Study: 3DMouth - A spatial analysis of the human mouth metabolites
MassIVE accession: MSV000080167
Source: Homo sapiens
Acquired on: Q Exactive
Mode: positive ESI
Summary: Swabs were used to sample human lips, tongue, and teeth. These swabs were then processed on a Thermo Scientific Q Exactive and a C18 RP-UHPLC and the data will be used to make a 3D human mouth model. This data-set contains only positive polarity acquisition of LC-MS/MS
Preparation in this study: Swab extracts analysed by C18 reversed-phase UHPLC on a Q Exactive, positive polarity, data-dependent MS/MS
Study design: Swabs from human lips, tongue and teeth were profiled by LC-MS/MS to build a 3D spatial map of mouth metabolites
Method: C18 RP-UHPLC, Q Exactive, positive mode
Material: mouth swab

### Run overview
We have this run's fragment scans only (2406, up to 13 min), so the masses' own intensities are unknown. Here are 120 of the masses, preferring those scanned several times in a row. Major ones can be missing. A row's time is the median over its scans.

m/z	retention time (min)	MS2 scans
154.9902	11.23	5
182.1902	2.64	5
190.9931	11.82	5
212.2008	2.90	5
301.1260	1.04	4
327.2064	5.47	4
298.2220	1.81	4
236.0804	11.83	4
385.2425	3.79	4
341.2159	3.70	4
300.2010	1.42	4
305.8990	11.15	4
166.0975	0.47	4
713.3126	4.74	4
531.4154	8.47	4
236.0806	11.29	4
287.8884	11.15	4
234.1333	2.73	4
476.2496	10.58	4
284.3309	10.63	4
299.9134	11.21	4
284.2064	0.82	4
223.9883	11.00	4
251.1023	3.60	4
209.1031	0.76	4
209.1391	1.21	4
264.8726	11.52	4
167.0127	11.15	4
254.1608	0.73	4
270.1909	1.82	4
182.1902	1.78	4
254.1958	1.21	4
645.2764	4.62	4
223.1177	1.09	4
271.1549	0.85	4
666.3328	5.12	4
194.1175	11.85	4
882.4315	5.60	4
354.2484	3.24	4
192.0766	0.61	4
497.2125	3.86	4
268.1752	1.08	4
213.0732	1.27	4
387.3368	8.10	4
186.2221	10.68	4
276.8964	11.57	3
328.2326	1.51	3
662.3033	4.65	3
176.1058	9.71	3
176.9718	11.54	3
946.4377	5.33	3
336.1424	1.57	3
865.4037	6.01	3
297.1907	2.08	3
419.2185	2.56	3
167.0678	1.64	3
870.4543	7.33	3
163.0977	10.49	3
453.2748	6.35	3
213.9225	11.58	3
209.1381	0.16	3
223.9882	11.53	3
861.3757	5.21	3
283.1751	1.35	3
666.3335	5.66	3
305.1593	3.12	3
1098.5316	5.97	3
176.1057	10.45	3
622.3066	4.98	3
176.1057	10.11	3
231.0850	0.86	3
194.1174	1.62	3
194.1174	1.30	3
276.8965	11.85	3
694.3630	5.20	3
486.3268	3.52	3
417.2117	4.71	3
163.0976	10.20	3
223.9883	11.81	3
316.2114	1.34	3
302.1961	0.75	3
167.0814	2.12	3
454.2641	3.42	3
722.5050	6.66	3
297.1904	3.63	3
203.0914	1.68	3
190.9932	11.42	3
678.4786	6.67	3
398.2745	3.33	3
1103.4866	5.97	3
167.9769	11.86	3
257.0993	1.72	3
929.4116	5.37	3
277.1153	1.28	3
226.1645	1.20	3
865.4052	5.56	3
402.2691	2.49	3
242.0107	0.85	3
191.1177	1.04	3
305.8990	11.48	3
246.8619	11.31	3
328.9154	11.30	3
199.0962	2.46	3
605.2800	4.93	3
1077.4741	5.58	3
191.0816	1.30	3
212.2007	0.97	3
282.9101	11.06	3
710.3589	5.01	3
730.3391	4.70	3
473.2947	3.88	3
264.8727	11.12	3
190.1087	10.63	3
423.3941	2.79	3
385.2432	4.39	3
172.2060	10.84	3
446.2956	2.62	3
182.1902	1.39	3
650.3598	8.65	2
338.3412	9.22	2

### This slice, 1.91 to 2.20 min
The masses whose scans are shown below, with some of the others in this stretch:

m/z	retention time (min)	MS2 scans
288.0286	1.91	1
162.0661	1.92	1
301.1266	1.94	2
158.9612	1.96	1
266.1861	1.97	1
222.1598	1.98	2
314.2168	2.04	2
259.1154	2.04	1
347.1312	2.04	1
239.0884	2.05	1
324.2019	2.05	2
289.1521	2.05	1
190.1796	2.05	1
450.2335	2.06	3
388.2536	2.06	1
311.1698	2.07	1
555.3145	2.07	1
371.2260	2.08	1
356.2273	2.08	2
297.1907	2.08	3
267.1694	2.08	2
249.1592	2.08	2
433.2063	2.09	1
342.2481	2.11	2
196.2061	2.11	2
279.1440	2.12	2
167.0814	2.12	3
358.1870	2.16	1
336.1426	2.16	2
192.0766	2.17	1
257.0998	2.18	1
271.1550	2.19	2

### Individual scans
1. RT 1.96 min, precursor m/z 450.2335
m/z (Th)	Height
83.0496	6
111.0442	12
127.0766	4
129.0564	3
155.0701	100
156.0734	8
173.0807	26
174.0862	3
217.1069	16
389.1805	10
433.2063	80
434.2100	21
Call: Likely 1,4,7,14,17,20-hexaoxacyclohexacosane-8,13,21,26-tetrone, O=C1CCCCC(=O)OCCOCCOC(=O)CCCCC(=O)OCCOCCO1 (C20H32O10, [M+NH4]+). Confidence 0.74. Likely class: Carboxylic acids and derivatives.
Peaks:
433.2063: C20H33O10+
389.1805: C18H29O9+
217.1069: C10H17O5+
173.0807: C8H13O4+
111.0442: C6H7O2+
83.0496: C5H7O+
Possible structures for C20H32O10 [M+NH4]+ (probability):
1,4,7,14,17,20-hexaoxacyclohexacosane-8,13,21,26-tetrone, O=C1CCCCC(=O)OCCOCCOC(=O)CCCCC(=O)OCCOCCO1, p=0.74
not listed, p=0.26

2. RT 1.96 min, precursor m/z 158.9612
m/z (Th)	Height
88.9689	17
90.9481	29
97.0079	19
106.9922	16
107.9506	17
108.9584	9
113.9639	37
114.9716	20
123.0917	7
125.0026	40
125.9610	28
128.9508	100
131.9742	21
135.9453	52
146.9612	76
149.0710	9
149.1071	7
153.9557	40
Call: Likely inorganic or metal-containing ion. Confidence 0.80.

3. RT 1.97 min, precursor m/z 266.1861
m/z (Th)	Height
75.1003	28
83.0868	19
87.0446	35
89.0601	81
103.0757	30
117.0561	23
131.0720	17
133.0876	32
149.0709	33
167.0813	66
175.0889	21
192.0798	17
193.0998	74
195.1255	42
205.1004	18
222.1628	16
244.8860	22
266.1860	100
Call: Composition C14H24N3O2+; not identified further. A better scan would help confirm this. Confidence 0.97.
Peaks:
266.1860: C14H24N3O2+ precursor
193.0998: C10H13N2O2+
167.0813: C8H11N2O2+
149.0709: C8H9N2O+
103.0757: C5H11O2+
87.0446: C4H7O2+
83.0868: C6H11+

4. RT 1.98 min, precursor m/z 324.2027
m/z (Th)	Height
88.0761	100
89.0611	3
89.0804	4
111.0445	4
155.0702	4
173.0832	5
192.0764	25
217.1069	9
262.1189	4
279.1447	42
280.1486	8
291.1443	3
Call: Composition C14H30NO7+; not identified further. A better scan would help confirm this. Confidence 0.92.
Peaks:
279.1447: C12H23O7+
173.0832: C8H13O4+

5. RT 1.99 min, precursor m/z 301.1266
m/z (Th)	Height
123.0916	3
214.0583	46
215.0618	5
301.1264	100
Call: Composition C12H22NaO7+; not identified further. Another ion of the same compound would help confirm this.

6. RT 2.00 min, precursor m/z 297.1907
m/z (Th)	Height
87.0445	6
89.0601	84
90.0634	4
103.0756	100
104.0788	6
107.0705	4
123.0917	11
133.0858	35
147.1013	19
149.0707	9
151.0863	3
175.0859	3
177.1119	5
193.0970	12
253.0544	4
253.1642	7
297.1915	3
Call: Tentatively hexaethylene glycol monomethyl ether, COCCOCCOCCOCCOCCOCCO or a related isomer (C13H28O7, [M+H]+). Confidence 0.52. Likely class: Organooxygen compounds.
Peaks:
297.1915: C13H29O7+ precursor
253.1642: C11H25O6+
177.1119: C8H17O4+
147.1013: C7H15O3+
103.0756: C5H11O2+
89.0601: C4H9O2+
87.0445: C4H7O2+
Possible structures for C13H28O7 [M+H]+ (probability):
hexaethylene glycol monomethyl ether, COCCOCCOCCOCCOCCOCCO, p=0.45
not listed, p=0.55

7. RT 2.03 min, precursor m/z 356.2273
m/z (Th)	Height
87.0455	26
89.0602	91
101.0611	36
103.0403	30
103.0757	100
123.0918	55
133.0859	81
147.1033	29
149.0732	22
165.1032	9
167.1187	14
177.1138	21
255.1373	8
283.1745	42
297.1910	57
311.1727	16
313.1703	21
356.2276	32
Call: Formula candidates: C15H34NO8+ 0.32. Losses from the precursor: C2H7N to 311.1727. Small ions: 89.0602 C4H9O2+, 87.0455 C4H7O2+. Often a marker: 89.0602 (polyethylene glycol unit); isomers are possible.

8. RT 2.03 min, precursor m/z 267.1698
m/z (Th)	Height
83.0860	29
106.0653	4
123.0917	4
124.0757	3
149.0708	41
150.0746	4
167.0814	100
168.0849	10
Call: Ion formula probably C14H23N2O3+. Confidence 0.86.
Peaks:
167.0814: C8H11N2O2+
149.0708: C8H9N2O+
106.0653: C7H8N+
83.0860: C6H11+

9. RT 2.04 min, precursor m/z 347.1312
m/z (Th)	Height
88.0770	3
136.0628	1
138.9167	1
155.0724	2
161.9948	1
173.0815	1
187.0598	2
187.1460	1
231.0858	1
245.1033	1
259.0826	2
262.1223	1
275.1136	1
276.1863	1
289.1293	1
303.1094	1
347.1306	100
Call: Ion formula probably C13H24NaO9+. Another ion of the same compound would help confirm this. Confidence 0.86.
Peaks:
347.1306: C13H24NaO9+ precursor
173.0815: C8H13O4+

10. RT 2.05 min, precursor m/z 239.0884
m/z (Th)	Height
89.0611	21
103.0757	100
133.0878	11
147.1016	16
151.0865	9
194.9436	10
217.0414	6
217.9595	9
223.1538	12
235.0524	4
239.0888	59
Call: Tentatively Lactone G (AA-DEG), O=C1CCCCC(=O)OCCOCCO1 (C10H16O5, [M+Na]+). Another ion of the same compound would help confirm this. Confidence 0.58.
Peaks:
239.0888: C10H16NaO5+ precursor
147.1016: C7H15O3+
103.0757: C5H11O2+
89.0611: C4H9O2+

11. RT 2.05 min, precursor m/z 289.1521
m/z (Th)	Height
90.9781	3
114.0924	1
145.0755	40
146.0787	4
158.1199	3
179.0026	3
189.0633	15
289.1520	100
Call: Ion formula probably C14H22N2NaO3+. Confidence 0.69.
Peaks:
289.1520: C14H22N2NaO3+ precursor
189.0633: C8H10N2NaO2+
158.1199: C8H16NO2+
90.9781: C3NaO2+

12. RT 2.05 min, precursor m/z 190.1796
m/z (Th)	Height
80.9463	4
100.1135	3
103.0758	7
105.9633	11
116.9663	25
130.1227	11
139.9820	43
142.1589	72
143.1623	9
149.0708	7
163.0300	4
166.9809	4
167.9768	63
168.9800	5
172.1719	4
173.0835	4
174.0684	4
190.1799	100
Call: Ion C10H24NO2+, likely [M+H]+ of C10H23NO2; structure open.

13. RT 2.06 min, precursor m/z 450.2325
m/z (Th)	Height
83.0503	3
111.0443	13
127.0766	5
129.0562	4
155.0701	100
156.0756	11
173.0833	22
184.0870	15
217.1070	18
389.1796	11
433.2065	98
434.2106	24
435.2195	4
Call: Likely 1,4,7,14,17,20-hexaoxacyclohexacosane-8,13,21,26-tetrone, O=C1CCCCC(=O)OCCOCCOC(=O)CCCCC(=O)OCCOCCO1 (C20H32O10, [M+NH4]+). Confidence 0.74. Likely class: Carboxylic acids and derivatives.
Peaks:
433.2065: C20H33O10+
389.1796: C18H29O9+
217.1070: C10H17O5+
173.0833: C8H13O4+
129.0562: C6H9O3+
127.0766: C7H11O2+
111.0443: C6H7O2+
Possible structures for C20H32O10 [M+NH4]+ (probability):
1,4,7,14,17,20-hexaoxacyclohexacosane-8,13,21,26-tetrone, O=C1CCCCC(=O)OCCOCCOC(=O)CCCCC(=O)OCCOCCO1, p=0.74
not listed, p=0.26

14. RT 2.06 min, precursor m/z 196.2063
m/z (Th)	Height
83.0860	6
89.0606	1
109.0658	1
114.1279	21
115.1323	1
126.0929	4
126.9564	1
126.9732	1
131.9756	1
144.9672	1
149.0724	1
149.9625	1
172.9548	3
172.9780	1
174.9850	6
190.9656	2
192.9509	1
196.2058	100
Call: Tentatively N,N-Dicyclohexylmethylamine, CN(C1CCCCC1)C1CCCCC1 or a related isomer (C13H25N, [M+H]+). Confidence 0.59.
Peaks:
196.2058: C13H26N+ precursor
114.1279: C7H16N+
83.0860: C6H11+
Possible structures for C13H25N [M+H]+ (probability):
N,N-Dicyclohexylmethylamine, CN(C1CCCCC1)C1CCCCC1, p=0.47
CCC=CCCCNC1CCCCC1 (in silico), p=0.04
not listed, p=0.49

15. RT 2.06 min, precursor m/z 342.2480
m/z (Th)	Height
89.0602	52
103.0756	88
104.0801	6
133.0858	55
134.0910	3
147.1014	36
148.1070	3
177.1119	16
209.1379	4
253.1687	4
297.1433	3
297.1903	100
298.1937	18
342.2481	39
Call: Ion C15H36NO7+, likely [M+NH4]+ of C15H32O7; structure open. A better scan would help confirm this. Confidence 0.71.
Peaks:
342.2481: C15H36NO7+ precursor
297.1903: C13H29O7+
209.1379: C9H21O5+
177.1119: C8H17O4+
147.1014: C7H15O3+
103.0756: C5H11O2+
89.0602: C4H9O2+

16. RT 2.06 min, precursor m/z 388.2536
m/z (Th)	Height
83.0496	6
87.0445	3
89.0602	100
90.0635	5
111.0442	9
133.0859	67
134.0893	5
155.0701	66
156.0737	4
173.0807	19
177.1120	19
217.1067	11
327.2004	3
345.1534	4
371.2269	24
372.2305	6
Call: Tentatively Octaethylene glycol, OCCOCCOCCOCCOCCOCCOCCOCCO (C16H34O9, [M+NH4]+). Confidence 0.54. Likely class: Organooxygen compounds.
Peaks:
371.2269: C16H35O9+
177.1120: C8H17O4+
173.0807: C8H13O4+
111.0442: C6H7O2+
89.0602: C4H9O2+
83.0496: C5H7O+
Possible structures for C16H34O9 [M+NH4]+ (probability):
Octaethylene glycol, OCCOCCOCCOCCOCCOCCOCCOCCO, p=0.54
not listed, p=0.46

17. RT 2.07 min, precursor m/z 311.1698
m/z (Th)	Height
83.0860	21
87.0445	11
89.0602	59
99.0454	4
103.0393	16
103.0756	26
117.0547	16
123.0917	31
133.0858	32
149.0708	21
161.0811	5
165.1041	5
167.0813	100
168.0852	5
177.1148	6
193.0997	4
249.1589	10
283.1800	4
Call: Ion formula probably C13H27O8+. Confidence 0.69.
Peaks:
177.1148: C8H17O4+
161.0811: C7H13O4+
117.0547: C5H9O3+
103.0756: C5H11O2+
103.0393: C4H7O3+
89.0602: C4H9O2+
87.0445: C4H7O2+
83.0860: C6H11+

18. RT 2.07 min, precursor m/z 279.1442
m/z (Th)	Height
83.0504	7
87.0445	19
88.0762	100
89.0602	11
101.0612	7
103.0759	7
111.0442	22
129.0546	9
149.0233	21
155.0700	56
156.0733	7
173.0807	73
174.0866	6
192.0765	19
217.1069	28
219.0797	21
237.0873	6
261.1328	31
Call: Composition C12H23O7+; not identified further. Confidence 1.00.
Peaks:
261.1328: C12H21O6+
217.1069: C10H17O5+
173.0807: C8H13O4+
149.0233: C8H5O3+
129.0546: C6H9O3+
111.0442: C6H7O2+
103.0759: C5H11O2+
101.0612: C5H9O2+
89.0602: C4H9O2+
87.0445: C4H7O2+
83.0504: C5H7O+

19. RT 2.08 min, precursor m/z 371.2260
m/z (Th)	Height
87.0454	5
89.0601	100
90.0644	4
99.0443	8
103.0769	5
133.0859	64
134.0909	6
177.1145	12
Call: Comes out with scan 16, and the two masses fit one molecule, C16H34O9, as [M+NH4]+ there and [M+H]+ here. C16H34O9, seen as [M+H]+; assigned to Octaethylene glycol, OCCOCCOCCOCCOCCOCCOCCOCCO. Confidence 0.91. Likely class: Organooxygen compounds.
Peaks:
177.1145: C8H17O4+
103.0769: C5H11O2+
99.0443: C5H7O2+
89.0601: C4H9O2+
87.0454: C4H7O2+
Possible structures for C16H34O9 [M+H]+ (probability):
Octaethylene glycol, OCCOCCOCCOCCOCCOCCOCCOCCO, p=0.91
not listed, p=0.09

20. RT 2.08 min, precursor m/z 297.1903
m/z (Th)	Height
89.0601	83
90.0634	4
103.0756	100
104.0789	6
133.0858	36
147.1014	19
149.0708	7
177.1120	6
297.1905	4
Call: Tentatively hexaethylene glycol monomethyl ether, COCCOCCOCCOCCOCCOCCO or a related isomer (C13H28O7, [M+H]+). Confidence 0.52. Likely class: Organooxygen compounds.
Peaks:
297.1905: C13H29O7+ precursor
177.1120: C8H17O4+
147.1014: C7H15O3+
103.0756: C5H11O2+
89.0601: C4H9O2+
Possible structures for C13H28O7 [M+H]+ (probability):
hexaethylene glycol monomethyl ether, COCCOCCOCCOCCOCCOCCO, p=0.45
not listed, p=0.55

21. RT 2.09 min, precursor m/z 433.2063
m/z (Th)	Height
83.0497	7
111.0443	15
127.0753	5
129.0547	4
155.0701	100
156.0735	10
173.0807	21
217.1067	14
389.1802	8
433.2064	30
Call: Tentatively 1,4,7,14,17,20-hexaoxacyclohexacosane-8,13,21,26-tetrone, O=C1CCCCC(=O)OCCOCCOC(=O)CCCCC(=O)OCCOCCO1 (C20H32O10, [M+H]+). Confidence 0.67. Likely class: Carboxylic acids and derivatives.
Peaks:
433.2064: C20H33O10+ precursor
389.1802: C18H29O9+
217.1067: C10H17O5+
173.0807: C8H13O4+
129.0547: C6H9O3+
127.0753: C7H11O2+
111.0443: C6H7O2+
83.0497: C5H7O+
Possible structures for C20H32O10 [M+H]+ (probability):
1,4,7,14,17,20-hexaoxacyclohexacosane-8,13,21,26-tetrone, O=C1CCCCC(=O)OCCOCCOC(=O)CCCCC(=O)OCCOCCO1, p=0.67
not listed, p=0.33

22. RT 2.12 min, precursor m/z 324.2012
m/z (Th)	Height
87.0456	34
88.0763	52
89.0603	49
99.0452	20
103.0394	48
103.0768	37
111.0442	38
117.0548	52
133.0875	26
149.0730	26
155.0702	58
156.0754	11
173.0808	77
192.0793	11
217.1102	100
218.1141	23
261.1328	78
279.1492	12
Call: Composition C14H30NO7+; not identified further. Confidence 0.95.
Peaks:
261.1328: C12H21O6+
173.0808: C8H13O4+
117.0548: C5H9O3+
111.0442: C6H7O2+
103.0768: C5H11O2+
103.0394: C4H7O3+
99.0452: C5H7O2+
89.0603: C4H9O2+
87.0456: C4H7O2+

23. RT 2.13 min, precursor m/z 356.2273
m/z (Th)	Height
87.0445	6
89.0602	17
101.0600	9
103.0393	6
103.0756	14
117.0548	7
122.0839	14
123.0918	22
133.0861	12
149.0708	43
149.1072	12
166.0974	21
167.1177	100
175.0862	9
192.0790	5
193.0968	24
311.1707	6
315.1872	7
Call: Small ions: 117.0548 C5H9O3+, 89.0602 C4H9O2+, 87.0445 C4H7O2+. Often a marker: 89.0602 (polyethylene glycol unit); isomers are possible.

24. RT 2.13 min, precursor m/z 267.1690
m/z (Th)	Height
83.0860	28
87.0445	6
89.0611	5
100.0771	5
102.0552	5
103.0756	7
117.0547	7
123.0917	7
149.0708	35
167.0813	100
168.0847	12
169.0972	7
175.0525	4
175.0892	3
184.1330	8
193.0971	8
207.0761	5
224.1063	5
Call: Ion formula probably C14H23N2O3+. Confidence 0.86.
Peaks:
193.0971: C10H13N2O2+
184.1330: C10H18NO2+
169.0972: C8H13N2O2+
167.0813: C8H11N2O2+
149.0708: C8H9N2O+
123.0917: C7H11N2+
117.0547: C5H9O3+
103.0756: C5H11O2+
102.0552: C4H8NO2+
100.0771: C5H10NO+
87.0445: C4H7O2+
83.0860: C6H11+

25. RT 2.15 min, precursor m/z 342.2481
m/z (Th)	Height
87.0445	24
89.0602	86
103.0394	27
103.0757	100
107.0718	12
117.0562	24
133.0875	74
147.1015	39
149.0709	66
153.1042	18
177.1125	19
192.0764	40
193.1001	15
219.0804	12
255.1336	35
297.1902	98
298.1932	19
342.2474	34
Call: Ion C15H36NO7+, likely [M+NH4]+ of C15H32O7; structure open. A better scan would help confirm this. Confidence 0.70.
Peaks:
342.2474: C15H36NO7+ precursor
297.1902: C13H29O7+
177.1125: C8H17O4+
147.1015: C7H15O3+
117.0562: C5H9O3+
107.0718: C4H11O3+
103.0757: C5H11O2+
103.0394: C4H7O3+
89.0602: C4H9O2+
87.0445: C4H7O2+

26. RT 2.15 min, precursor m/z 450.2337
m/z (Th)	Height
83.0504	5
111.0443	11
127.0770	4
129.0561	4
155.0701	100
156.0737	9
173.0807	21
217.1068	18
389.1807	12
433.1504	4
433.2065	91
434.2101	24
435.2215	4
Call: Likely 1,4,7,14,17,20-hexaoxacyclohexacosane-8,13,21,26-tetrone, O=C1CCCCC(=O)OCCOCCOC(=O)CCCCC(=O)OCCOCCO1 (C20H32O10, [M+NH4]+). Confidence 0.74. Likely class: Carboxylic acids and derivatives.
Peaks:
433.2065: C20H33O10+
389.1807: C18H29O9+
217.1068: C10H17O5+
173.0807: C8H13O4+
129.0561: C6H9O3+
127.0770: C7H11O2+
111.0443: C6H7O2+
83.0504: C5H7O+
Possible structures for C20H32O10 [M+NH4]+ (probability):
1,4,7,14,17,20-hexaoxacyclohexacosane-8,13,21,26-tetrone, O=C1CCCCC(=O)OCCOCCOC(=O)CCCCC(=O)OCCOCCO1, p=0.74
not listed, p=0.26

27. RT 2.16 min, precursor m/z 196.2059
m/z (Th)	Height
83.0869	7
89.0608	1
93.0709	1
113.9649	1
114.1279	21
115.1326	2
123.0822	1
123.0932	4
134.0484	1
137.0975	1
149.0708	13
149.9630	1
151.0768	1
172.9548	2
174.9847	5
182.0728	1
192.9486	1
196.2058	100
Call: Likely N,N-Dicyclohexylmethylamine, CN(C1CCCCC1)C1CCCCC1 or a close isomer (C13H25N, [M+H]+). Confidence 0.76.
Peaks:
196.2058: C13H26N+ precursor
114.1279: C7H16N+
83.0869: C6H11+
Possible structures for C13H25N [M+H]+ (probability):
N,N-Dicyclohexylmethylamine, CN(C1CCCCC1)C1CCCCC1, p=0.48
N-hept-6-enylcyclohexanamine, C=CCCCCCNC1CCCCC1, p=0.06
not listed, p=0.46

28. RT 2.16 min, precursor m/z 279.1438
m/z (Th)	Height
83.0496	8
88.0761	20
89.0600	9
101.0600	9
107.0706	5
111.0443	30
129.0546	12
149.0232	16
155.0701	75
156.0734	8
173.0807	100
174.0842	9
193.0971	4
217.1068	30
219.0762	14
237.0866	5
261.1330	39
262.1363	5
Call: Tentatively O=C(CCCCC(=O)OCCOCCO)OCCO or a related isomer (C12H22O7, [M+H]+). Confidence 0.52. Likely class: Fatty Acyls.
Peaks:
261.1330: C12H21O6+
217.1068: C10H17O5+
173.0807: C8H13O4+
149.0232: C8H5O3+
129.0546: C6H9O3+
111.0443: C6H7O2+
107.0706: C4H11O3+
101.0600: C5H9O2+
89.0600: C4H9O2+
83.0496: C5H7O+
Possible structures for C12H22O7 [M+H]+ (probability):
O=C(CCCCC(=O)OCCOCCO)OCCO, p=0.27
6-[2-[2-(2-hydroxyethoxy)ethoxy]ethoxy]-6-oxohexanoic acid, O=C(O)CCCCC(=O)OCCOCCOCCO, p=0.03
not listed, p=0.70

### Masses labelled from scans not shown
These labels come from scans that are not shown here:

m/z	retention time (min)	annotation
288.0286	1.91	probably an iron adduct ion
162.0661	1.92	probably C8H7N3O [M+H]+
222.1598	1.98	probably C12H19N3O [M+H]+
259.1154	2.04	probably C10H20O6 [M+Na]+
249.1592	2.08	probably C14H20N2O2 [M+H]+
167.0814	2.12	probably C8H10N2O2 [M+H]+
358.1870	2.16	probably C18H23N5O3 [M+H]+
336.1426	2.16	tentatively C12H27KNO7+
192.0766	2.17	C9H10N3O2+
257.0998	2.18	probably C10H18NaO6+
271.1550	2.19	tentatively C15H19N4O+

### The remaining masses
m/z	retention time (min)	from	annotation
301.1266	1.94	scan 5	probably C12H22NaO7+
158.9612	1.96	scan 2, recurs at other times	probably an inorganic or metal-containing ion (perhaps background, or a peak's tail)
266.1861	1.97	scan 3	probably C14H24N3O2+
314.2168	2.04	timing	probably [M+NH4]+ of the molecule that gives 297.1907 (tentatively hexaethylene glycol monomethyl ether or an isomer), usually a lab contaminant
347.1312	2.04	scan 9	tentatively C13H24NaO9+
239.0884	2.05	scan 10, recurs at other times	tentatively Lactone G (AA-DEG), C10H16O5 [M+Na]+, usually a lab contaminant (perhaps background, or a peak's tail)
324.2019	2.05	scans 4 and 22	probably C14H30NO7+
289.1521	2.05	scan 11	tentatively C14H22N2NaO3+
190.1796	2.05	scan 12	probably C10H23NO2 [M+H]+
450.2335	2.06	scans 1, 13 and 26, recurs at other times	likely 1,4,7,14,17,20-hexaoxacyclohexacosane-8,13,21,26-tetrone, C20H32O10 [M+NH4]+, usually a lab contaminant (perhaps background, or a peak's tail)
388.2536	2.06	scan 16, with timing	probably [M+NH4]+ of the molecule that gives 371.2260 (Octaethylene glycol), usually a lab contaminant
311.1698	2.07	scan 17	tentatively C13H27O8+
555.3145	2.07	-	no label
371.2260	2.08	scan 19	Octaethylene glycol, C16H34O9 [M+H]+, usually a lab contaminant
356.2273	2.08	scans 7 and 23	no label
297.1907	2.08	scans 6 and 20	tentatively hexaethylene glycol monomethyl ether or an isomer, C13H28O7 [M+H]+, usually a lab contaminant
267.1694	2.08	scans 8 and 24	tentatively C14H23N2O3+
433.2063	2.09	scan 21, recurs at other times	tentatively 1,4,7,14,17,20-hexaoxacyclohexacosane-8,13,21,26-tetrone, C20H32O10 [M+H]+, usually a lab contaminant (perhaps background, or a peak's tail)
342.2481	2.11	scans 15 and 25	probably C15H32O7 [M+NH4]+, in a PEG-type series, so probably a contaminant
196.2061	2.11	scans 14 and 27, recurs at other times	likely N,N-Dicyclohexylmethylamine or an isomer, C13H25N [M+H]+, usually a lab contaminant (perhaps background, or a peak's tail)
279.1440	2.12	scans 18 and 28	tentatively O=C(CCCCC(=O)OCCOCCO)OCCO or an isomer, C12H22O7 [M+H]+, usually a lab contaminant

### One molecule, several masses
- At 2.08 min, 2 masses probably come from one molecule, Octaethylene glycol (C16H34O9), usually a lab contaminant: 371.2260 [M+H]+ and 388.2536 [M+NH4]+.
- At 2.08 min, 2 masses probably come from one molecule, tentatively hexaethylene glycol monomethyl ether or an isomer (C13H28O7), usually a lab contaminant: 297.1907 [M+H]+ and 314.2168 [M+NH4]+.